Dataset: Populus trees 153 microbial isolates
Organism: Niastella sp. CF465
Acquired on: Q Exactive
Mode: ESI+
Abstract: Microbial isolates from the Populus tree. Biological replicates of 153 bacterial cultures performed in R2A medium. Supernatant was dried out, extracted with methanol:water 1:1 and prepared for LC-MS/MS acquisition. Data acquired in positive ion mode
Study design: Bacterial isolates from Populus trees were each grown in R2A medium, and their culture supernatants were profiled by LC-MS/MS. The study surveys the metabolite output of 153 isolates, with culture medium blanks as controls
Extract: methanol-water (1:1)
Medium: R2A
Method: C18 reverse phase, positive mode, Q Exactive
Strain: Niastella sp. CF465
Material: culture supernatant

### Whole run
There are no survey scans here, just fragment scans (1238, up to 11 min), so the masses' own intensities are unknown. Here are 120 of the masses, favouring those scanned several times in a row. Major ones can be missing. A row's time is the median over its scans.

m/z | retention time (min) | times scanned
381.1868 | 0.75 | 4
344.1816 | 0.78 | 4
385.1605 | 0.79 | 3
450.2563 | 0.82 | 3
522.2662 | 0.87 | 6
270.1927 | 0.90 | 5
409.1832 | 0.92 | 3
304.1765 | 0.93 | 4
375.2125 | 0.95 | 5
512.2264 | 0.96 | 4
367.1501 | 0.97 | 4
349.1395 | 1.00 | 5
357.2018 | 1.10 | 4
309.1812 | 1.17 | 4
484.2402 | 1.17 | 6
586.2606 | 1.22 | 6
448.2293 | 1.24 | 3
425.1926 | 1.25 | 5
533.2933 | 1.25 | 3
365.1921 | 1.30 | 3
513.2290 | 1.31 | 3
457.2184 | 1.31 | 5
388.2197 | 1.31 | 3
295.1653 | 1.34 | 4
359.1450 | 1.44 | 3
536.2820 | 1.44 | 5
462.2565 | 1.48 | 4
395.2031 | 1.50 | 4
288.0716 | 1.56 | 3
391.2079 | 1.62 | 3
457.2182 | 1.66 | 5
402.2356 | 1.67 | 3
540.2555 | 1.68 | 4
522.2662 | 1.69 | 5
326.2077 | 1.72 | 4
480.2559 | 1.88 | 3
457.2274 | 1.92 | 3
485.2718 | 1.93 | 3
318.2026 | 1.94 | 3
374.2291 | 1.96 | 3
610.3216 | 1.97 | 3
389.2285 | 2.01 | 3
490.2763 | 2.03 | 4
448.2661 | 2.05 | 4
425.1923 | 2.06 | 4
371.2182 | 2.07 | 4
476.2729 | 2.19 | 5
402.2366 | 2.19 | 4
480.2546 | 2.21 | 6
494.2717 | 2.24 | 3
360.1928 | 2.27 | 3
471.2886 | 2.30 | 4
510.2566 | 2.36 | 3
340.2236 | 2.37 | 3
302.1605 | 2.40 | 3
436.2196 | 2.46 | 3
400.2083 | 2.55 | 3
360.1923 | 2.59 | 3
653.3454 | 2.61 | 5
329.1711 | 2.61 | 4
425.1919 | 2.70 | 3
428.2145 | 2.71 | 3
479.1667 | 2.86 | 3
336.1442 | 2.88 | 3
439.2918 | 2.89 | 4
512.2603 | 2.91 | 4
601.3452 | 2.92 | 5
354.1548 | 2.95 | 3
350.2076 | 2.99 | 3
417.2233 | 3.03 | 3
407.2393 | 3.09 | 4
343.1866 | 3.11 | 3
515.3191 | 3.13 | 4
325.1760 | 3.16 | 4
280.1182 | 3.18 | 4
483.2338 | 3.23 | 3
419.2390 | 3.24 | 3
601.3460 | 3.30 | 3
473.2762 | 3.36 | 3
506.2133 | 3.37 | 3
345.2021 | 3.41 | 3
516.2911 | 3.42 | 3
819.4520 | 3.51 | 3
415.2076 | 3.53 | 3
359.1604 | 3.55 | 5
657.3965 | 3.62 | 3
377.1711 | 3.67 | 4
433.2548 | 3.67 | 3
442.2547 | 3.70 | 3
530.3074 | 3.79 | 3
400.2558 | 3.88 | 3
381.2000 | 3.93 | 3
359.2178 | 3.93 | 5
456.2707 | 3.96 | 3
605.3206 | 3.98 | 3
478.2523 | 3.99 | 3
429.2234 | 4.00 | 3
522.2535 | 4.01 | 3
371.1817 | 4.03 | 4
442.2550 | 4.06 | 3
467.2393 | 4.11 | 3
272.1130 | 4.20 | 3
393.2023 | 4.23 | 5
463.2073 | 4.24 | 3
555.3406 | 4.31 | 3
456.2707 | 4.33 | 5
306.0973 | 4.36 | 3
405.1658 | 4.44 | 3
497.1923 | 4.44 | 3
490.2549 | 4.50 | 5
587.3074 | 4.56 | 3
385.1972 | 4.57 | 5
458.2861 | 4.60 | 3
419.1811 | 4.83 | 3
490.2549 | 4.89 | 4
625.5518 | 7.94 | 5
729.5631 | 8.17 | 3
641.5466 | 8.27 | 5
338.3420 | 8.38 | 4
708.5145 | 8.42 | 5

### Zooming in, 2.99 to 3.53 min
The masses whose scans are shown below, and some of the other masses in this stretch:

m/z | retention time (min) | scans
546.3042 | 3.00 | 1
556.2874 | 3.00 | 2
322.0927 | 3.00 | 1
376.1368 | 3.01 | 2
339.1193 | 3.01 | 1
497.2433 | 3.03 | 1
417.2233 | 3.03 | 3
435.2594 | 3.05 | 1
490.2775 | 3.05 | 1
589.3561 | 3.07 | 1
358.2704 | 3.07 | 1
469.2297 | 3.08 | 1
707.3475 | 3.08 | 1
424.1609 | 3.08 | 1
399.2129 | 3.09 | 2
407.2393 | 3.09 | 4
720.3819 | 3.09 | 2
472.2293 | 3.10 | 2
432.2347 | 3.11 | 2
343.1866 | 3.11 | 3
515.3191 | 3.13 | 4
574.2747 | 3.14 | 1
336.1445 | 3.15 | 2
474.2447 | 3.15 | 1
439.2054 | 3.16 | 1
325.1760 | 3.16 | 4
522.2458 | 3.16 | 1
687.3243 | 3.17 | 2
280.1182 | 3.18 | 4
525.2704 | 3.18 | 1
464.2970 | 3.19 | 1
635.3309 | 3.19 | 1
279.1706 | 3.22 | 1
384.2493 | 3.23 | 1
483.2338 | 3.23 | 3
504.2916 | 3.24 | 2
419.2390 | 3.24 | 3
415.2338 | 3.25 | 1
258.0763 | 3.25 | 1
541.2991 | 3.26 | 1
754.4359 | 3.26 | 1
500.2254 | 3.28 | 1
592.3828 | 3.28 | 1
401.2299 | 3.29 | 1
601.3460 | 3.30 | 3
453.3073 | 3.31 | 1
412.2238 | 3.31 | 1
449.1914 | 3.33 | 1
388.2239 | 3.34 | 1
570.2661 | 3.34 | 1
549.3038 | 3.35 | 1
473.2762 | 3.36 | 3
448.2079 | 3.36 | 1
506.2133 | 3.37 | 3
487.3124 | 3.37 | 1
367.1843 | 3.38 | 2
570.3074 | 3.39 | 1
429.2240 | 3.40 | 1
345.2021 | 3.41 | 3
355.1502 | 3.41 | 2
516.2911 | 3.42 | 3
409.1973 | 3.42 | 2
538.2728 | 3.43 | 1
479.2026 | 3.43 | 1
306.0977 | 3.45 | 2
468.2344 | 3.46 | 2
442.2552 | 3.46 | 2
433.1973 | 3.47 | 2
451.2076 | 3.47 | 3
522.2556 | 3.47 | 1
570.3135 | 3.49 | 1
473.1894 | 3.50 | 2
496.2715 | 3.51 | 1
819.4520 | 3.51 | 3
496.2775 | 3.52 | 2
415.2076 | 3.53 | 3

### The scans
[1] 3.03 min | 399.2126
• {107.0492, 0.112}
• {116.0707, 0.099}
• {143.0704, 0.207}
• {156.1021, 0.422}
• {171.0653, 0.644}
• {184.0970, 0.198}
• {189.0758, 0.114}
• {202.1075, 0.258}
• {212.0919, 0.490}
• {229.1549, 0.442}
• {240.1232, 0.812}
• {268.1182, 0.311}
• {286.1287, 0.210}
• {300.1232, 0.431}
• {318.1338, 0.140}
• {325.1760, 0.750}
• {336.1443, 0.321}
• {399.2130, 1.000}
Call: The ion is C19H31N2O7+.
Fragment ions: 107.0492: C7H7O+; 116.0707: C5H10NO2+; 143.0704: C7H11O3+; 156.1021: C8H14NO2+; 171.0653: C8H11O4+; 184.0970: C9H14NO3+; 189.0758: C8H13O5+; 202.1075: C9H16NO4+; 212.0919: C10H14NO4+; 229.1549: C11H21N2O3+; 240.1232: C12H18NO4+; 268.1182: C13H18NO5+; 286.1287: C13H20NO6+; 300.1232: C17H18NO4+; 318.1338: C17H20NO5+; 325.1760: C16H25N2O5+ loss of C3H6O2; 336.1443: C17H22NO6+; 399.2130: C19H31N2O7+ precursor

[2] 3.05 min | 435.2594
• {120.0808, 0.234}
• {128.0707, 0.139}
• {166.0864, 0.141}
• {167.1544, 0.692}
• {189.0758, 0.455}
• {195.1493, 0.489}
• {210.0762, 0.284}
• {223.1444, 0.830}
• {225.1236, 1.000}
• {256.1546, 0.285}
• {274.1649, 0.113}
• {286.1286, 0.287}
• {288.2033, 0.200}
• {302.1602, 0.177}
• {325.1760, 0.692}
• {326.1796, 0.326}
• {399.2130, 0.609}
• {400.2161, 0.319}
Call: C22H35N4O5+; most likely C22H34N4O5 as [M+H]+. No structure assigned. A better scan would help confirm this.
Fragment ions: 128.0707: C6H10NO2+; 166.0864: C9H12NO2+; 167.1544: C10H19N2+; 189.0758: C8H13O5+; 195.1493: C11H19N2O+; 210.0762: C10H12NO4+; 223.1444: C12H19N2O2+; 225.1236: C11H17N2O3+; 256.1546: C13H22NO4+; 274.1649: C13H24NO5+; 325.1760: C16H25N2O5+

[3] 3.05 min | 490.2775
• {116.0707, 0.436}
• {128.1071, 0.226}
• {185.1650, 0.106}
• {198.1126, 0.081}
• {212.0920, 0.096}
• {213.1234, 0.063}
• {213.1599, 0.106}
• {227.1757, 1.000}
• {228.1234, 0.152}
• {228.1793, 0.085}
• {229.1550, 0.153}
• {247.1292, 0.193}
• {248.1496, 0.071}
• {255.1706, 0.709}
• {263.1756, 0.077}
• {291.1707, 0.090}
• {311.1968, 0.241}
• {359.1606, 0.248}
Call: Best ion formula, uncertain: C22H40N3O9+. The call may need more than this one scan.
Fragment ions: 116.0707: C5H10NO2+; 128.1071: C7H14NO+; 185.1650: C10H21N2O+; 198.1126: C10H16NO3+; 212.0920: C10H14NO4+; 213.1234: C10H17N2O3+; 213.1599: C11H21N2O2+; 227.1757: C12H23N2O2+; 228.1234: C11H18NO4+; 229.1550: C11H21N2O3+; 247.1292: C10H19N2O5+; 248.1496: C11H22NO5+; 255.1706: C13H23N2O3+; 263.1756: C15H23N2O2+; 311.1968: C16H27N2O4+; 359.1606: C19H23N2O5+

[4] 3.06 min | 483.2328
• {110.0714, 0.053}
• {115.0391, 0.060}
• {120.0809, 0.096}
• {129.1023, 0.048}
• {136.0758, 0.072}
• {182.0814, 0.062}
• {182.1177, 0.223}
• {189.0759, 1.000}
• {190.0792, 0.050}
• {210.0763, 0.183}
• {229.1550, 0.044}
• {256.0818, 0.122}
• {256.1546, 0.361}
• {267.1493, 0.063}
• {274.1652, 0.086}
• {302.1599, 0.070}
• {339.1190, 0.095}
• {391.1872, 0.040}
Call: C23H35N2O9+; most likely C23H34N2O9 as [M+H]+. No structure assigned. A better scan would help confirm this.
Fragment ions: 115.0391: C5H7O3+; 136.0758: C8H10NO+; 182.0814: C9H12NO3+; 182.1177: C10H16NO2+; 189.0759: C8H13O5+; 210.0763: C10H12NO4+; 229.1550: C11H21N2O3+; 256.0818: C11H14NO6+; 256.1546: C13H22NO4+; 274.1652: C13H24NO5+; 302.1599: C14H24NO6+; 339.1190: C15H19N2O7+; 391.1872: C20H27N2O6+ loss of C3H8O3

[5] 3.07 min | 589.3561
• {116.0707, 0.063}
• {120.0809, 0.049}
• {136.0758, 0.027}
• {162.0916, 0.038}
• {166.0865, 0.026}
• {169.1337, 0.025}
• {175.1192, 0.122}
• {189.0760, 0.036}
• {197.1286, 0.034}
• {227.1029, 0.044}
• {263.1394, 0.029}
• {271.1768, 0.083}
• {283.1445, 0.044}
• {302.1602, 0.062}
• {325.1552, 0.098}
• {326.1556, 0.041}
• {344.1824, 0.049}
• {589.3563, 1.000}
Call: By mass alone: 169.1337 C9H17N2O+, 136.0758 C8H10NO+, 116.0707 C5H10NO2+.

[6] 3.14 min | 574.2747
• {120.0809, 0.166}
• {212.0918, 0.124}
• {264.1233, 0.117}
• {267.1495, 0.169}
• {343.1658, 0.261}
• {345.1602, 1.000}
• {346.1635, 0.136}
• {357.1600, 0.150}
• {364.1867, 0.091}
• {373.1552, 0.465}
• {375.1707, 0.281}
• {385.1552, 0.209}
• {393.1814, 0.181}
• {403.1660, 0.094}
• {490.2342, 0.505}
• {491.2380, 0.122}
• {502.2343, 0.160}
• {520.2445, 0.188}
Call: C29H40N3O9+; most likely C29H39N3O9 as [M+H]+. No structure assigned.

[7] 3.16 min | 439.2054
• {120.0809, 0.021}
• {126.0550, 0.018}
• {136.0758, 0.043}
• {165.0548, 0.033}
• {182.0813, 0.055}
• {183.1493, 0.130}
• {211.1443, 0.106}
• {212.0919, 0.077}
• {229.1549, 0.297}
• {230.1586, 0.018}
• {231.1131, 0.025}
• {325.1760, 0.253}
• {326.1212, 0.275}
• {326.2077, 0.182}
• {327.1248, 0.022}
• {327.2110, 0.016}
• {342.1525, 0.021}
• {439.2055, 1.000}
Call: C19H32N2NaO8+; most likely C19H32N2O8 as [M+Na]+. No structure assigned. This ion alone may not settle the call.
Fragment ions: 126.0550: C6H8NO2+; 136.0758: C8H10NO+; 165.0548: C9H9O3+; 182.0813: C9H12NO3+; 183.1493: C10H19N2O+; 211.1443: C11H19N2O2+; 212.0919: C10H14NO4+; 229.1549: C11H21N2O3+; 231.1131: C13H15N2O2+; 325.1760: C16H25N2O5+; 326.1212: C13H21NNaO7+; 342.1525: C14H25NNaO7+ loss of C5H7NO; 439.2055: C19H32N2NaO8+ precursor

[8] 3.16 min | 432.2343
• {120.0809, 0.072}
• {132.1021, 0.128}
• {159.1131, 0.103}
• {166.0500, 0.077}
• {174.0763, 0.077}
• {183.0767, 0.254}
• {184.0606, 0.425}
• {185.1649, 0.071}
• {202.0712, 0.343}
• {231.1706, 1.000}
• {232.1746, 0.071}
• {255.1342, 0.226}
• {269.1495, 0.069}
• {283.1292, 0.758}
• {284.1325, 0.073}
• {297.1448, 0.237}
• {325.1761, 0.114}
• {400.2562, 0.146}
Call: C19H34N3O8+; most likely C19H33N3O8 as [M+H]+. No structure assigned.
Fragment ions: 132.1021: C6H14NO2+; 159.1131: C7H15N2O2+; 166.0500: C8H8NO3+; 174.0763: C7H12NO4+; 183.0767: C8H11N2O3+; 184.0606: C8H10NO4+; 185.1649: C10H21N2O+; 202.0712: C8H12NO5+; 231.1706: C11H23N2O3+; 255.1342: C12H19N2O4+; 269.1495: C13H21N2O4+; 283.1292: C13H19N2O5+; 297.1448: C14H21N2O5+; 325.1761: C16H25N2O5+

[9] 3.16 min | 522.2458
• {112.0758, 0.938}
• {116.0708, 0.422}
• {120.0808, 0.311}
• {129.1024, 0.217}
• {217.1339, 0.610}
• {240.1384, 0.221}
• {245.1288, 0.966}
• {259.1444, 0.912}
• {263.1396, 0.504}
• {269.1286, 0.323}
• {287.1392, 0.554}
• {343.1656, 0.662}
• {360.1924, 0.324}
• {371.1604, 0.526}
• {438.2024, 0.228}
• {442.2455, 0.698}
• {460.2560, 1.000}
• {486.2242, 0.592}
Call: C25H36N3O9+; most likely C25H35N3O9 as [M+H]+. No structure assigned. A better scan would help confirm this.
Candidates for C25H35N3O9 [M+H]+, with the chance of each: O=C(CN1CCCC1C(=O)NC(Cc1ccccc1)C(=O)N1CCCC1C(=O)O)C(O)C(O)C(O)CO (in silico) (12%); none of these (88%)
Fragment ions: 112.0758: C6H10NO+; 116.0708: C5H10NO2+; 217.1339: C13H17N2O+; 240.1384: C16H18NO+; 245.1288: C14H17N2O2+; 259.1444: C15H19N2O2+; 263.1396: C14H19N2O3+; 269.1286: C16H17N2O2+; 287.1392: C16H19N2O3+; 343.1656: C19H23N2O4+; 360.1924: C19H26N3O4+; 371.1604: C20H23N2O5+; 438.2024: C24H28N3O5+; 486.2242: C25H32N3O7+ loss of 2 H2O

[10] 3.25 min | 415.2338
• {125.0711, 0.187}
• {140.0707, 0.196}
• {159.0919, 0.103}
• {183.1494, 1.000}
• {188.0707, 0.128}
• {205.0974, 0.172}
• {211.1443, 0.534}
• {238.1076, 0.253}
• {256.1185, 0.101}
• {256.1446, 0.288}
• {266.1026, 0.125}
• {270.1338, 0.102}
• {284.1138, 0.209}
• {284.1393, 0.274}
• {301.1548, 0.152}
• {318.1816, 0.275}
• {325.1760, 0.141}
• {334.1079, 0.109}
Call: Tentatively CC(C)CC(NC(=O)C1CCCN1)C(=O)NC(Cc1c[nH]c2ccccc12)C(=O)O or a related isomer (C22H30N4O4, [M+H]+).
Fragment ions: 125.0711: C6H9N2O+; 140.0707: C7H10NO2+; 159.0919: C10H11N2+; 183.1494: C10H19N2O+; 188.0707: C11H10NO2+; 205.0974: C11H13N2O2+; 211.1443: C11H19N2O2+; 238.1076: C12H16NO4+; 256.1446: C15H18N3O+; 284.1393: C16H18N3O2+; 301.1548: C17H21N2O3+; 318.1816: C17H24N3O3+ loss of C5H7NO

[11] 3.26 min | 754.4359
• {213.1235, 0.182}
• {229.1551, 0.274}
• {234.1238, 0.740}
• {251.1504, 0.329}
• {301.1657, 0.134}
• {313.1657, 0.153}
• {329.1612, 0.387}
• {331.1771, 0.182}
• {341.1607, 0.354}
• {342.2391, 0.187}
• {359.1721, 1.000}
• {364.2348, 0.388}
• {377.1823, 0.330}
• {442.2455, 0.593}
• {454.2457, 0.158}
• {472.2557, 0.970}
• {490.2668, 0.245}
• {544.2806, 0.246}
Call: Not annotated.

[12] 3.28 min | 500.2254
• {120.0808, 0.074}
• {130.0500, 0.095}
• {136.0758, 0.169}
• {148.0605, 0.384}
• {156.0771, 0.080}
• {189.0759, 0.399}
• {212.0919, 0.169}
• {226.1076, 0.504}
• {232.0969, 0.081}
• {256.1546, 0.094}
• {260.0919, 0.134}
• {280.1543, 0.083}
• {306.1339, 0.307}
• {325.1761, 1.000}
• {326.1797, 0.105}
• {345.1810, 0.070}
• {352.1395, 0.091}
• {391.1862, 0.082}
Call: By mass alone: 156.0771 C6H10N3O2+, 148.0605 C5H10NO4+, 136.0758 C8H10NO+, 130.0500 C5H8NO3+.

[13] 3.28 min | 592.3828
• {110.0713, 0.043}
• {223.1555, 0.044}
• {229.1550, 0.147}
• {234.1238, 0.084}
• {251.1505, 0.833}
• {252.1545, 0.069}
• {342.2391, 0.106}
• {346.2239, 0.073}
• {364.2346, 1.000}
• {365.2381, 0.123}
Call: Tentatively CCC(C)C(NC(=O)C1CCCN1C(=O)C(Cc1cnc[nH]1)NC(=O)C(CC(C)C)NC(=O)C(N)CC(C)C)C(=O)O or a related isomer (C29H49N7O6, [M+H]+). Class: Polypeptides.
Fragment ions: 110.0713: C5H8N3+; 223.1555: C11H19N4O+; 229.1550: C11H21N2O3+; 234.1238: C12H16N3O2+; 251.1505: C12H19N4O2+; 364.2346: C18H30N5O3+

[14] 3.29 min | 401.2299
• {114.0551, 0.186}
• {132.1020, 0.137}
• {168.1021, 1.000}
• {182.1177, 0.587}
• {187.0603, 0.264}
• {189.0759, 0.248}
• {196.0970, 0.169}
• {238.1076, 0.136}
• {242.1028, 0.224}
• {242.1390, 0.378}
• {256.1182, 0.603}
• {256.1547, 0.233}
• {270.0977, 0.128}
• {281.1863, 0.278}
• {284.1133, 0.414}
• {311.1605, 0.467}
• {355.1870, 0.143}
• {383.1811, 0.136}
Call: Best ion formula, uncertain: C19H33N2O7+. A better scan would help confirm this.
Fragment ions: 114.0551: C5H8NO2+; 132.1020: C6H14NO2+; 168.1021: C9H14NO2+; 182.1177: C10H16NO2+; 187.0603: C8H11O5+; 189.0759: C8H13O5+; 196.0970: C10H14NO3+; 238.1076: C12H16NO4+; 242.1028: C11H16NO5+; 242.1390: C12H20NO4+; 256.1182: C12H18NO5+; 256.1547: C13H22NO4+; 270.0977: C12H16NO6+; 281.1863: C15H25N2O3+; 284.1133: C13H18NO6+; 311.1605: C15H23N2O5+ loss of C4H10O2; 355.1870: C17H27N2O6+ loss of C2H6O

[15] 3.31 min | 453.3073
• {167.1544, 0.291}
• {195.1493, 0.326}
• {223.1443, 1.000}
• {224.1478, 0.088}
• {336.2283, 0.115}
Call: C23H41N4O5+; most likely C23H40N4O5 as [M+H]+. No structure assigned.
Fragment ions: 167.1544: C10H19N2+; 195.1493: C11H19N2O+; 223.1443: C12H19N2O2+; 336.2283: C18H30N3O3+

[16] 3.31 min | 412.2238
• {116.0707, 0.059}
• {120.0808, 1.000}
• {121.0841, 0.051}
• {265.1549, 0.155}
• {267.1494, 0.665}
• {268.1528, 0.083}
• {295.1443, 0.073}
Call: [M+H]+ of C23H29N3O4; probably Phe-Phe-Val, CC(C)C(NC(=O)C(Cc1ccccc1)NC(=O)C(N)Cc1ccccc1)C(=O)O or a near isomer. Class: Carboxylic acids and derivatives.
Fragment ions: 116.0707: C5H10NO2+; 265.1549: C14H21N2O3+; 267.1494: C17H19N2O+; 295.1443: C18H19N2O2+

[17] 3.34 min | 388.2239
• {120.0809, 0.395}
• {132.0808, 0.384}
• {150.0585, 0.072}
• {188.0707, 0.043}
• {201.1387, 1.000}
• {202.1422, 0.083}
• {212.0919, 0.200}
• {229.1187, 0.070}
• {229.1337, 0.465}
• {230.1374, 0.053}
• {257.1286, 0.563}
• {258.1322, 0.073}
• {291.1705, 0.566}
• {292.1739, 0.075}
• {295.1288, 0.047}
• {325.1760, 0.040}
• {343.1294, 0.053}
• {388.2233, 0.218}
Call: C21H30N3O4+; most likely C21H29N3O4 as [M+H]+. No structure assigned.
Fragment ions: 132.0808: C9H10N+; 188.0707: C11H10NO2+; 201.1387: C13H17N2+; 212.0919: C10H14NO4+; 229.1187: C10H17N2O4+; 229.1337: C14H17N2O+; 257.1286: C15H17N2O2+; 291.1705: C16H23N2O3+ loss of C5H7NO; 388.2233: C21H30N3O4+ precursor

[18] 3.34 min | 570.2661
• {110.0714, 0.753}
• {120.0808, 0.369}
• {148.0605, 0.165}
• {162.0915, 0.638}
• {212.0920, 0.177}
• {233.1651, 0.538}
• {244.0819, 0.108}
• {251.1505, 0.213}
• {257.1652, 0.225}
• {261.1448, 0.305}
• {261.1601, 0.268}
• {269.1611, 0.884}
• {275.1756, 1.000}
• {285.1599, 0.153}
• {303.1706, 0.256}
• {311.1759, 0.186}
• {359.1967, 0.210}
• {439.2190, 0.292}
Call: By mass alone: 148.0605 C5H10NO4+, 110.0714 C5H8N3+.

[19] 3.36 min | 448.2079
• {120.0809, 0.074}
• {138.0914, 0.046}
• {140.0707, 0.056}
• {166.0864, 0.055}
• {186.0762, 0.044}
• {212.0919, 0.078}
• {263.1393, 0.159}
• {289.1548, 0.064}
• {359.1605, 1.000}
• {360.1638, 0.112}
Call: C22H30N3O7+; most likely C22H29N3O7 as [M+H]+. No structure assigned.
Fragment ions: 138.0914: C8H12NO+; 140.0707: C7H10NO2+; 166.0864: C9H12NO2+; 186.0762: C8H12NO4+; 212.0919: C10H14NO4+; 263.1393: C14H19N2O3+; 289.1548: C16H21N2O3+; 359.1605: C19H23N2O5+ loss of C3H7NO2

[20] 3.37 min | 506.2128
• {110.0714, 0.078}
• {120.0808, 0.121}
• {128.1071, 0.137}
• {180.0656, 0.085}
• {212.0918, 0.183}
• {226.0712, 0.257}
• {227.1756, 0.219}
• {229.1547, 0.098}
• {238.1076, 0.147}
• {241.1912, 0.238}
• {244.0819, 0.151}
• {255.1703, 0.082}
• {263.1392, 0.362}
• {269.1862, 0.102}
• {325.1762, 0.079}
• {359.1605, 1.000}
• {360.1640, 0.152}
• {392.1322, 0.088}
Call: Best ion formula, uncertain: C24H32N3O9+. A better scan would help confirm this.
Fragment ions: 110.0714: C5H8N3+; 128.1071: C7H14NO+; 180.0656: C9H10NO3+; 212.0918: C10H14NO4+; 226.0712: C10H12NO5+; 227.1756: C12H23N2O2+; 229.1547: C11H21N2O3+; 238.1076: C12H16NO4+; 241.1912: C13H25N2O2+; 244.0819: C10H14NO6+; 255.1703: C13H23N2O3+; 263.1392: C14H19N2O3+; 269.1862: C14H25N2O3+; 325.1762: C16H25N2O5+; 359.1605: C19H23N2O5+

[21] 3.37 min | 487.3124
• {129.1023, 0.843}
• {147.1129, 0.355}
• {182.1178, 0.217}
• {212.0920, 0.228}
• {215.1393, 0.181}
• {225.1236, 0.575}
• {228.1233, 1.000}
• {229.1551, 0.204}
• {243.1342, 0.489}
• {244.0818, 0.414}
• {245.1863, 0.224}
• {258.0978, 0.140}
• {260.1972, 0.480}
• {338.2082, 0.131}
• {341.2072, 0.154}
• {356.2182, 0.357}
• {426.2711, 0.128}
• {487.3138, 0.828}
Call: C23H43N4O7+; most likely C23H42N4O7 as [M+H]+. No structure assigned.
Fragment ions: 147.1129: C6H15N2O2+; 182.1178: C10H16NO2+; 212.0920: C10H14NO4+; 215.1393: C10H19N2O3+; 225.1236: C11H17N2O3+; 228.1233: C11H18NO4+; 229.1551: C11H21N2O3+; 243.1342: C11H19N2O4+; 244.0818: C10H14NO6+; 245.1863: C12H25N2O3+; 258.0978: C11H16NO6+; 260.1972: C12H26N3O3+; 338.2082: C17H28N3O4+; 341.2072: C17H29N2O5+; 356.2182: C17H30N3O5+; 426.2711: C22H38N2O6+•; 487.3138: C23H43N4O7+ precursor

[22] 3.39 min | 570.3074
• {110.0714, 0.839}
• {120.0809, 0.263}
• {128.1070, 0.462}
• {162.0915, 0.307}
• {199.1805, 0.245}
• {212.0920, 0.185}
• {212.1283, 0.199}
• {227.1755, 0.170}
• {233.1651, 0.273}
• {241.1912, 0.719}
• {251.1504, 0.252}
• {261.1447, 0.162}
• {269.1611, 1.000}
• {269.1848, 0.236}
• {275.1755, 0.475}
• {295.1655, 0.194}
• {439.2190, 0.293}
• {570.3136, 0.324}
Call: By mass alone: 128.1070 C7H14NO+, 110.0714 C5H8N3+. Formula candidates: C33H40N5O4+, score 0.10.

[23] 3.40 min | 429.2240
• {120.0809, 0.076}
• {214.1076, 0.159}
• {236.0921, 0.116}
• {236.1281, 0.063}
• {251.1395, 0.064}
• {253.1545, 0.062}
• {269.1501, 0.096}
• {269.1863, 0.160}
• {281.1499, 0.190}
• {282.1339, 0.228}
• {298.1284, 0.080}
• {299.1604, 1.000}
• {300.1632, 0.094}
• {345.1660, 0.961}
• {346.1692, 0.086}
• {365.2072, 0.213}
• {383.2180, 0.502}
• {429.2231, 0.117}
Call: C20H33N2O8+; most likely C20H32N2O8 as [M+H]+. No structure assigned. Class: Carboxylic acids and derivatives.
Fragment ions: 214.1076: C10H16NO4+; 236.0921: C12H14NO4+; 236.1281: C13H18NO3+; 251.1395: C13H19N2O3+; 253.1545: C13H21N2O3+; 269.1501: C13H21N2O4+; 269.1863: C14H25N2O3+; 281.1499: C14H21N2O4+; 282.1339: C14H20NO5+; 298.1284: C14H20NO6+; 299.1604: C14H23N2O5+; 345.1660: C15H25N2O7+ loss of C5H8O; 365.2072: C19H29N2O5+ loss of CH2O2 + H2O; 383.2180: C19H31N2O6+ loss of CH2O2; 429.2231: C20H33N2O8+ precursor

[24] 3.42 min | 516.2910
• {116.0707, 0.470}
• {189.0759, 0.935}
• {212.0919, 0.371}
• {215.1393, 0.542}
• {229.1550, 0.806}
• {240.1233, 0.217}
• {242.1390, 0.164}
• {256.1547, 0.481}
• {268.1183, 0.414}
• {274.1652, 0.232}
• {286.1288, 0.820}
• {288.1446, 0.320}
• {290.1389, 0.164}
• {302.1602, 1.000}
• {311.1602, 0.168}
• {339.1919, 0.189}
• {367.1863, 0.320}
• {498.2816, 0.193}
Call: C24H42N3O9+; most likely C24H41N3O9 as [M+H]+. No structure assigned.
Fragment ions: 116.0707: C5H10NO2+; 189.0759: C8H13O5+; 212.0919: C10H14NO4+; 215.1393: C10H19N2O3+; 229.1550: C11H21N2O3+; 240.1233: C12H18NO4+; 242.1390: C12H20NO4+; 256.1547: C13H22NO4+; 268.1183: C13H18NO5+; 274.1652: C13H24NO5+; 286.1288: C13H20NO6+; 288.1446: C13H22NO6+; 302.1602: C14H24NO6+; 311.1602: C15H23N2O5+; 339.1919: C17H27N2O5+; 367.1863: C18H27N2O6+; 498.2816: C24H40N3O8+ loss of H2O

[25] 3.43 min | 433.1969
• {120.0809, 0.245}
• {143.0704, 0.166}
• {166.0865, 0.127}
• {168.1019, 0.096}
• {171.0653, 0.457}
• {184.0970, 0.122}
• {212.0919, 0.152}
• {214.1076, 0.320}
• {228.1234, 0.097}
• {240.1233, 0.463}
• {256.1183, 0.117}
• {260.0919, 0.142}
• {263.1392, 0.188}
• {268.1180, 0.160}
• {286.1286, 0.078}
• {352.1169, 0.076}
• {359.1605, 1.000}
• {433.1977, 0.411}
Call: C22H29N2O7+; most likely C22H28N2O7 as [M+H]+. No structure assigned.
Fragment ions: 143.0704: C7H11O3+; 166.0865: C9H12NO2+; 168.1019: C9H14NO2+; 171.0653: C8H11O4+; 184.0970: C9H14NO3+; 212.0919: C10H14NO4+; 214.1076: C10H16NO4+; 228.1234: C11H18NO4+; 240.1233: C12H18NO4+; 256.1183: C12H18NO5+; 260.0919: C14H14NO4+; 263.1392: C14H19N2O3+; 268.1180: C13H18NO5+; 286.1286: C13H20NO6+; 352.1169: C20H18NO5+; 359.1605: C19H23N2O5+ loss of C3H6O2; 433.1977: C22H29N2O7+ precursor

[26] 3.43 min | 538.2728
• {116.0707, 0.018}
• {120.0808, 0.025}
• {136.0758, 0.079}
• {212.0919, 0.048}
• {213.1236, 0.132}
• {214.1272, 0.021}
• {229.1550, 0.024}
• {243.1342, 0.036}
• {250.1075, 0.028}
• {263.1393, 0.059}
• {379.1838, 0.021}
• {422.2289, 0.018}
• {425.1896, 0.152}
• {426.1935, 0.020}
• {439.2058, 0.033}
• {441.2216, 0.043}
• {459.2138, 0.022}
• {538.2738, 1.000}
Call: Elutes with scan 24, and the two masses fit one molecule, C24H41N3O9, as [M+H]+ there and [M+Na]+ here. The ion is then C24H41N3NaO9+.
Fragment ions: 116.0707: C5H10NO2+; 136.0758: C8H10NO+; 212.0919: C10H14NO4+; 213.1236: C10H17N2O3+; 229.1550: C11H21N2O3+; 243.1342: C11H19N2O4+; 250.1075: C13H16NO4+; 263.1393: C14H19N2O3+; 379.1838: C17H28N2NaO6+; 422.2289: C21H32N3O6+; 425.1896: C18H30N2NaO8+; 439.2058: C19H32N2NaO8+ loss of C5H9NO; 441.2216: C19H34N2NaO8+ loss of C5H7NO; 538.2738: C24H41N3NaO9+ precursor

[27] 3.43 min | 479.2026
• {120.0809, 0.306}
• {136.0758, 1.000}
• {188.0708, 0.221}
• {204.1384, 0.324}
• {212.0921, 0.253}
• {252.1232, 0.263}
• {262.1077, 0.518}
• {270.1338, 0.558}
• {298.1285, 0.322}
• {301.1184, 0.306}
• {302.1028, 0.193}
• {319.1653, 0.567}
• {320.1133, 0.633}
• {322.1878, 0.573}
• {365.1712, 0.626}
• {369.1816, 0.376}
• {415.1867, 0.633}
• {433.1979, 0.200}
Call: C23H31N2O9+; most likely C23H30N2O9 as [M+H]+. No structure assigned. Class: Carboxylic acids and derivatives.
Fragment ions: 136.0758: C8H10NO+; 188.0708: C11H10NO2+; 204.1384: C13H18NO+; 212.0921: C10H14NO4+; 252.1232: C13H18NO4+; 262.1077: C14H16NO4+; 270.1338: C13H20NO5+; 298.1285: C14H20NO6+; 301.1184: C16H17N2O4+; 302.1028: C16H16NO5+; 319.1653: C17H23N2O4+; 320.1133: C16H18NO6+; 322.1878: C17H26N2O4+•; 365.1712: C18H25N2O6+; 369.1816: C21H25N2O4+; 415.1867: C22H27N2O6+ loss of CH2O2 + H2O; 433.1979: C22H29N2O7+ loss of CH2O2

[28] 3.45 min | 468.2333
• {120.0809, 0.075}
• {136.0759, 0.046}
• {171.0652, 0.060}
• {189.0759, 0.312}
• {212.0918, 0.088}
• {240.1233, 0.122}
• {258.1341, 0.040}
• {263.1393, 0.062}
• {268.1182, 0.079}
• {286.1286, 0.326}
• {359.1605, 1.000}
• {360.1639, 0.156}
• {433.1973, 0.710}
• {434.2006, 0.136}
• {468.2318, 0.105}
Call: C22H34N3O8+; most likely C22H30N2O8 as [M+NH4]+. No structure assigned. Class: Carboxylic acids and derivatives.
Fragment ions: 136.0759: C8H10NO+; 171.0652: C8H11O4+; 189.0759: C8H13O5+; 212.0918: C10H14NO4+; 240.1233: C12H18NO4+; 258.1341: C12H20NO5+; 263.1393: C14H19N2O3+; 268.1182: C13H18NO5+; 286.1286: C13H20NO6+; 359.1605: C19H23N2O5+; 433.1973: C22H29N2O7+ loss of H2O + NH3; 468.2318: C22H34N3O8+ precursor

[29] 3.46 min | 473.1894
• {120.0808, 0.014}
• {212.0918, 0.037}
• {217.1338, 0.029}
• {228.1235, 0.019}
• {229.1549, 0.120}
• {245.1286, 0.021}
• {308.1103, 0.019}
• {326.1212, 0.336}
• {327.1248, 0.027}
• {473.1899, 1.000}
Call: Comes out with scan 28, and together they fit one molecule, C22H30N2O8, as [M+NH4]+ there and [M+Na]+ here. That would make the ion C22H30N2NaO8+.
Fragment ions: 212.0918: C10H14NO4+; 217.1338: C13H17N2O+; 228.1235: C11H18NO4+; 229.1549: C11H21N2O3+; 245.1286: C14H17N2O2+; 308.1103: C13H19NNaO6+; 326.1212: C13H21NNaO7+; 473.1899: C22H30N2NaO8+ precursor

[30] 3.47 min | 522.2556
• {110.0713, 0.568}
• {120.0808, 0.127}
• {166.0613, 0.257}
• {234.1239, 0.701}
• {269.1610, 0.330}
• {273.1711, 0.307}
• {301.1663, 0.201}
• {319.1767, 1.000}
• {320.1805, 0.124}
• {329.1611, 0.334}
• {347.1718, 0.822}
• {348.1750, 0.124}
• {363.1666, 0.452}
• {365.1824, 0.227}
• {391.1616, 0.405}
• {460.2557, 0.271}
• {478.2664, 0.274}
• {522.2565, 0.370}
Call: Neutral losses: CO2 to 478.2664, C8H13NO5 to 319.1767. By mass alone: 110.0713 C5H8N3+.

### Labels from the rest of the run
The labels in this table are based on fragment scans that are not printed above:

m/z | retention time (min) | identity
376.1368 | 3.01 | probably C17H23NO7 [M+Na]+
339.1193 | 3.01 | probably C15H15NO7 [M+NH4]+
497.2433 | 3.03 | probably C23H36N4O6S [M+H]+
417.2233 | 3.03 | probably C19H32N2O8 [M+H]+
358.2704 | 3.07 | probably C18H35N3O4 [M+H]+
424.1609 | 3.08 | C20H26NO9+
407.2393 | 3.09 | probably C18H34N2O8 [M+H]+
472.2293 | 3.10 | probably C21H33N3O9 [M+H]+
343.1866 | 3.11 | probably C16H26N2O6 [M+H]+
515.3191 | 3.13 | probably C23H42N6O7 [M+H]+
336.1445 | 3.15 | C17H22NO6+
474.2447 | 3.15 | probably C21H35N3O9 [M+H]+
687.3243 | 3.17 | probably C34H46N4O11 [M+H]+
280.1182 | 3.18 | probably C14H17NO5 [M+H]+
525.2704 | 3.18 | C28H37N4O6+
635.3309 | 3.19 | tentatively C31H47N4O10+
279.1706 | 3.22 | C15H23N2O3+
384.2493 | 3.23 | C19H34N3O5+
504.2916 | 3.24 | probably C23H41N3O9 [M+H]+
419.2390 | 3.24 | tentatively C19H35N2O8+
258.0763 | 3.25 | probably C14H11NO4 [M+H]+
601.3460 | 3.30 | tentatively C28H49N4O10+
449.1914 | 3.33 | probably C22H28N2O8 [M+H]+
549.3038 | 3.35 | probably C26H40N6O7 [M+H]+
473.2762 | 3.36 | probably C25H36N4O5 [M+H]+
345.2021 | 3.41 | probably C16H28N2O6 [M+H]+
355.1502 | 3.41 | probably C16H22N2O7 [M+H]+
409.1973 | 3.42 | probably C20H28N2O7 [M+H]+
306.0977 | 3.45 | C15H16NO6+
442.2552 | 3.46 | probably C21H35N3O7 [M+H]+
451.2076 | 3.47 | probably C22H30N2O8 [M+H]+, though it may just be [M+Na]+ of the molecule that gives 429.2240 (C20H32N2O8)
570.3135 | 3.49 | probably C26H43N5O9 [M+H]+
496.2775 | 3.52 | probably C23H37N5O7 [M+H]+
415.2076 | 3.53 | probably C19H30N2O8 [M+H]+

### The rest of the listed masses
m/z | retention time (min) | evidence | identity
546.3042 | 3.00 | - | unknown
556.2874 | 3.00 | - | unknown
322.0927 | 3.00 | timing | probably [M+H]+ of the molecule that gives 339.1193 (C15H15NO7)
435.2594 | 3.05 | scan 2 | probably C22H34N4O5 [M+H]+
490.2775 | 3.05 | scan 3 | tentatively C22H40N3O9+
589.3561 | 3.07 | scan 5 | unknown
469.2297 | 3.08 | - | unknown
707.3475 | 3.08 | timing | probably [2M+Na]+ of the molecule that gives 343.1866 (C16H26N2O6)
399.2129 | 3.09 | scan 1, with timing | probably [M+H-H2O]+ of the molecule that gives 417.2233 (C19H32N2O8)
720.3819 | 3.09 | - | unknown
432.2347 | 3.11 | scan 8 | probably C19H33N3O8 [M+H]+
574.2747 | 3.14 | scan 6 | probably C29H39N3O9 [M+H]+
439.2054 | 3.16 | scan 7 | probably C19H32N2O8 [M+Na]+
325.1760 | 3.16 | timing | probably [M+H-H2O]+ of the molecule that gives 343.1866 (C16H26N2O6)
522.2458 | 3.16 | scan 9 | probably C25H35N3O9 [M+H]+
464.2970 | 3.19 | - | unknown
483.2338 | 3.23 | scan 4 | probably C23H34N2O9 [M+H]+
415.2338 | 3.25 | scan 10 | tentatively CC(C)CC(NC(=O)C1CCCN1)C(=O)NC(Cc1c[nH]c2ccccc12)C(=O)O or an isomer, C22H30N4O4 [M+H]+
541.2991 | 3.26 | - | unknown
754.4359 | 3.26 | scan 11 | unknown
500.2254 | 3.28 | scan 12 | unknown
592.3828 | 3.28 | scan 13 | tentatively CCC(C)C(NC(=O)C1CCCN1C(=O)C(Cc1cnc[nH]1)NC(=O)C(CC(C)C)NC(=O)C(N)CC(C)C)C(=O)O or an isomer, C29H49N7O6 [M+H]+
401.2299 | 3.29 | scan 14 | tentatively C19H33N2O7+
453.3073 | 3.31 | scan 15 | probably C23H40N4O5 [M+H]+
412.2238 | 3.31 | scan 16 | likely Phe-Phe-Val or an isomer, C23H29N3O4 [M+H]+
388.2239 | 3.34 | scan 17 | probably C21H29N3O4 [M+H]+
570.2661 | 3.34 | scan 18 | unknown
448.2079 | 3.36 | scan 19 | probably C22H29N3O7 [M+H]+
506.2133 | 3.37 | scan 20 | tentatively C24H32N3O9+
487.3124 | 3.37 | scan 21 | probably C23H42N4O7 [M+H]+
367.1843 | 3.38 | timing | probably [M+Na]+ of the molecule that gives 345.2021 (C16H28N2O6)
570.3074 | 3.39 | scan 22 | unknown
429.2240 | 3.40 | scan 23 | probably C20H32N2O8 [M+H]+
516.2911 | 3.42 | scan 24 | probably C24H41N3O9 [M+H]+
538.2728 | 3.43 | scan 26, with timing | probably [M+Na]+ of the molecule that gives 516.2911 (C24H41N3O9)
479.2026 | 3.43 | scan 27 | probably C23H30N2O9 [M+H]+
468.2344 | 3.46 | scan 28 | probably C22H30N2O8 [M+NH4]+
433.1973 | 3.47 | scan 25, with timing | probably [M+H-H2O]+ of the molecule that gives 468.2344 (C22H30N2O8)
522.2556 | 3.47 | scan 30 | unknown
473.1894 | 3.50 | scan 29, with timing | probably [M+Na]+ of the molecule that gives 468.2344 (C22H30N2O8)
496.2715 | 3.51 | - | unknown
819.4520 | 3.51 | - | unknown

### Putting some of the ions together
- At 3.01 min, 2 masses probably come from one molecule, C15H15NO7: 339.1193 [M+NH4]+ and 322.0927 [M+H]+.
- At 3.03 min, 2 masses probably come from one molecule, C19H32N2O8: 417.2233 [M+H]+ and 399.2129 [M+H-H2O]+.
- At 3.11 min, 3 masses probably come from one molecule, C16H26N2O6: 343.1866 [M+H]+, 325.1760 [M+H-H2O]+ and 707.3475 [2M+Na]+.
- At 3.41 min, 2 masses probably come from one molecule, C16H28N2O6: 345.2021 [M+H]+ and 367.1843 [M+Na]+.
- At 3.42 min, 2 masses probably come from one molecule, C24H41N3O9: 516.2911 [M+H]+ and 538.2728 [M+Na]+.
- At 3.46 min, 3 masses probably come from one molecule, C22H30N2O8: 468.2344 [M+NH4]+, 473.1894 [M+Na]+ and 433.1973 [M+H-H2O]+.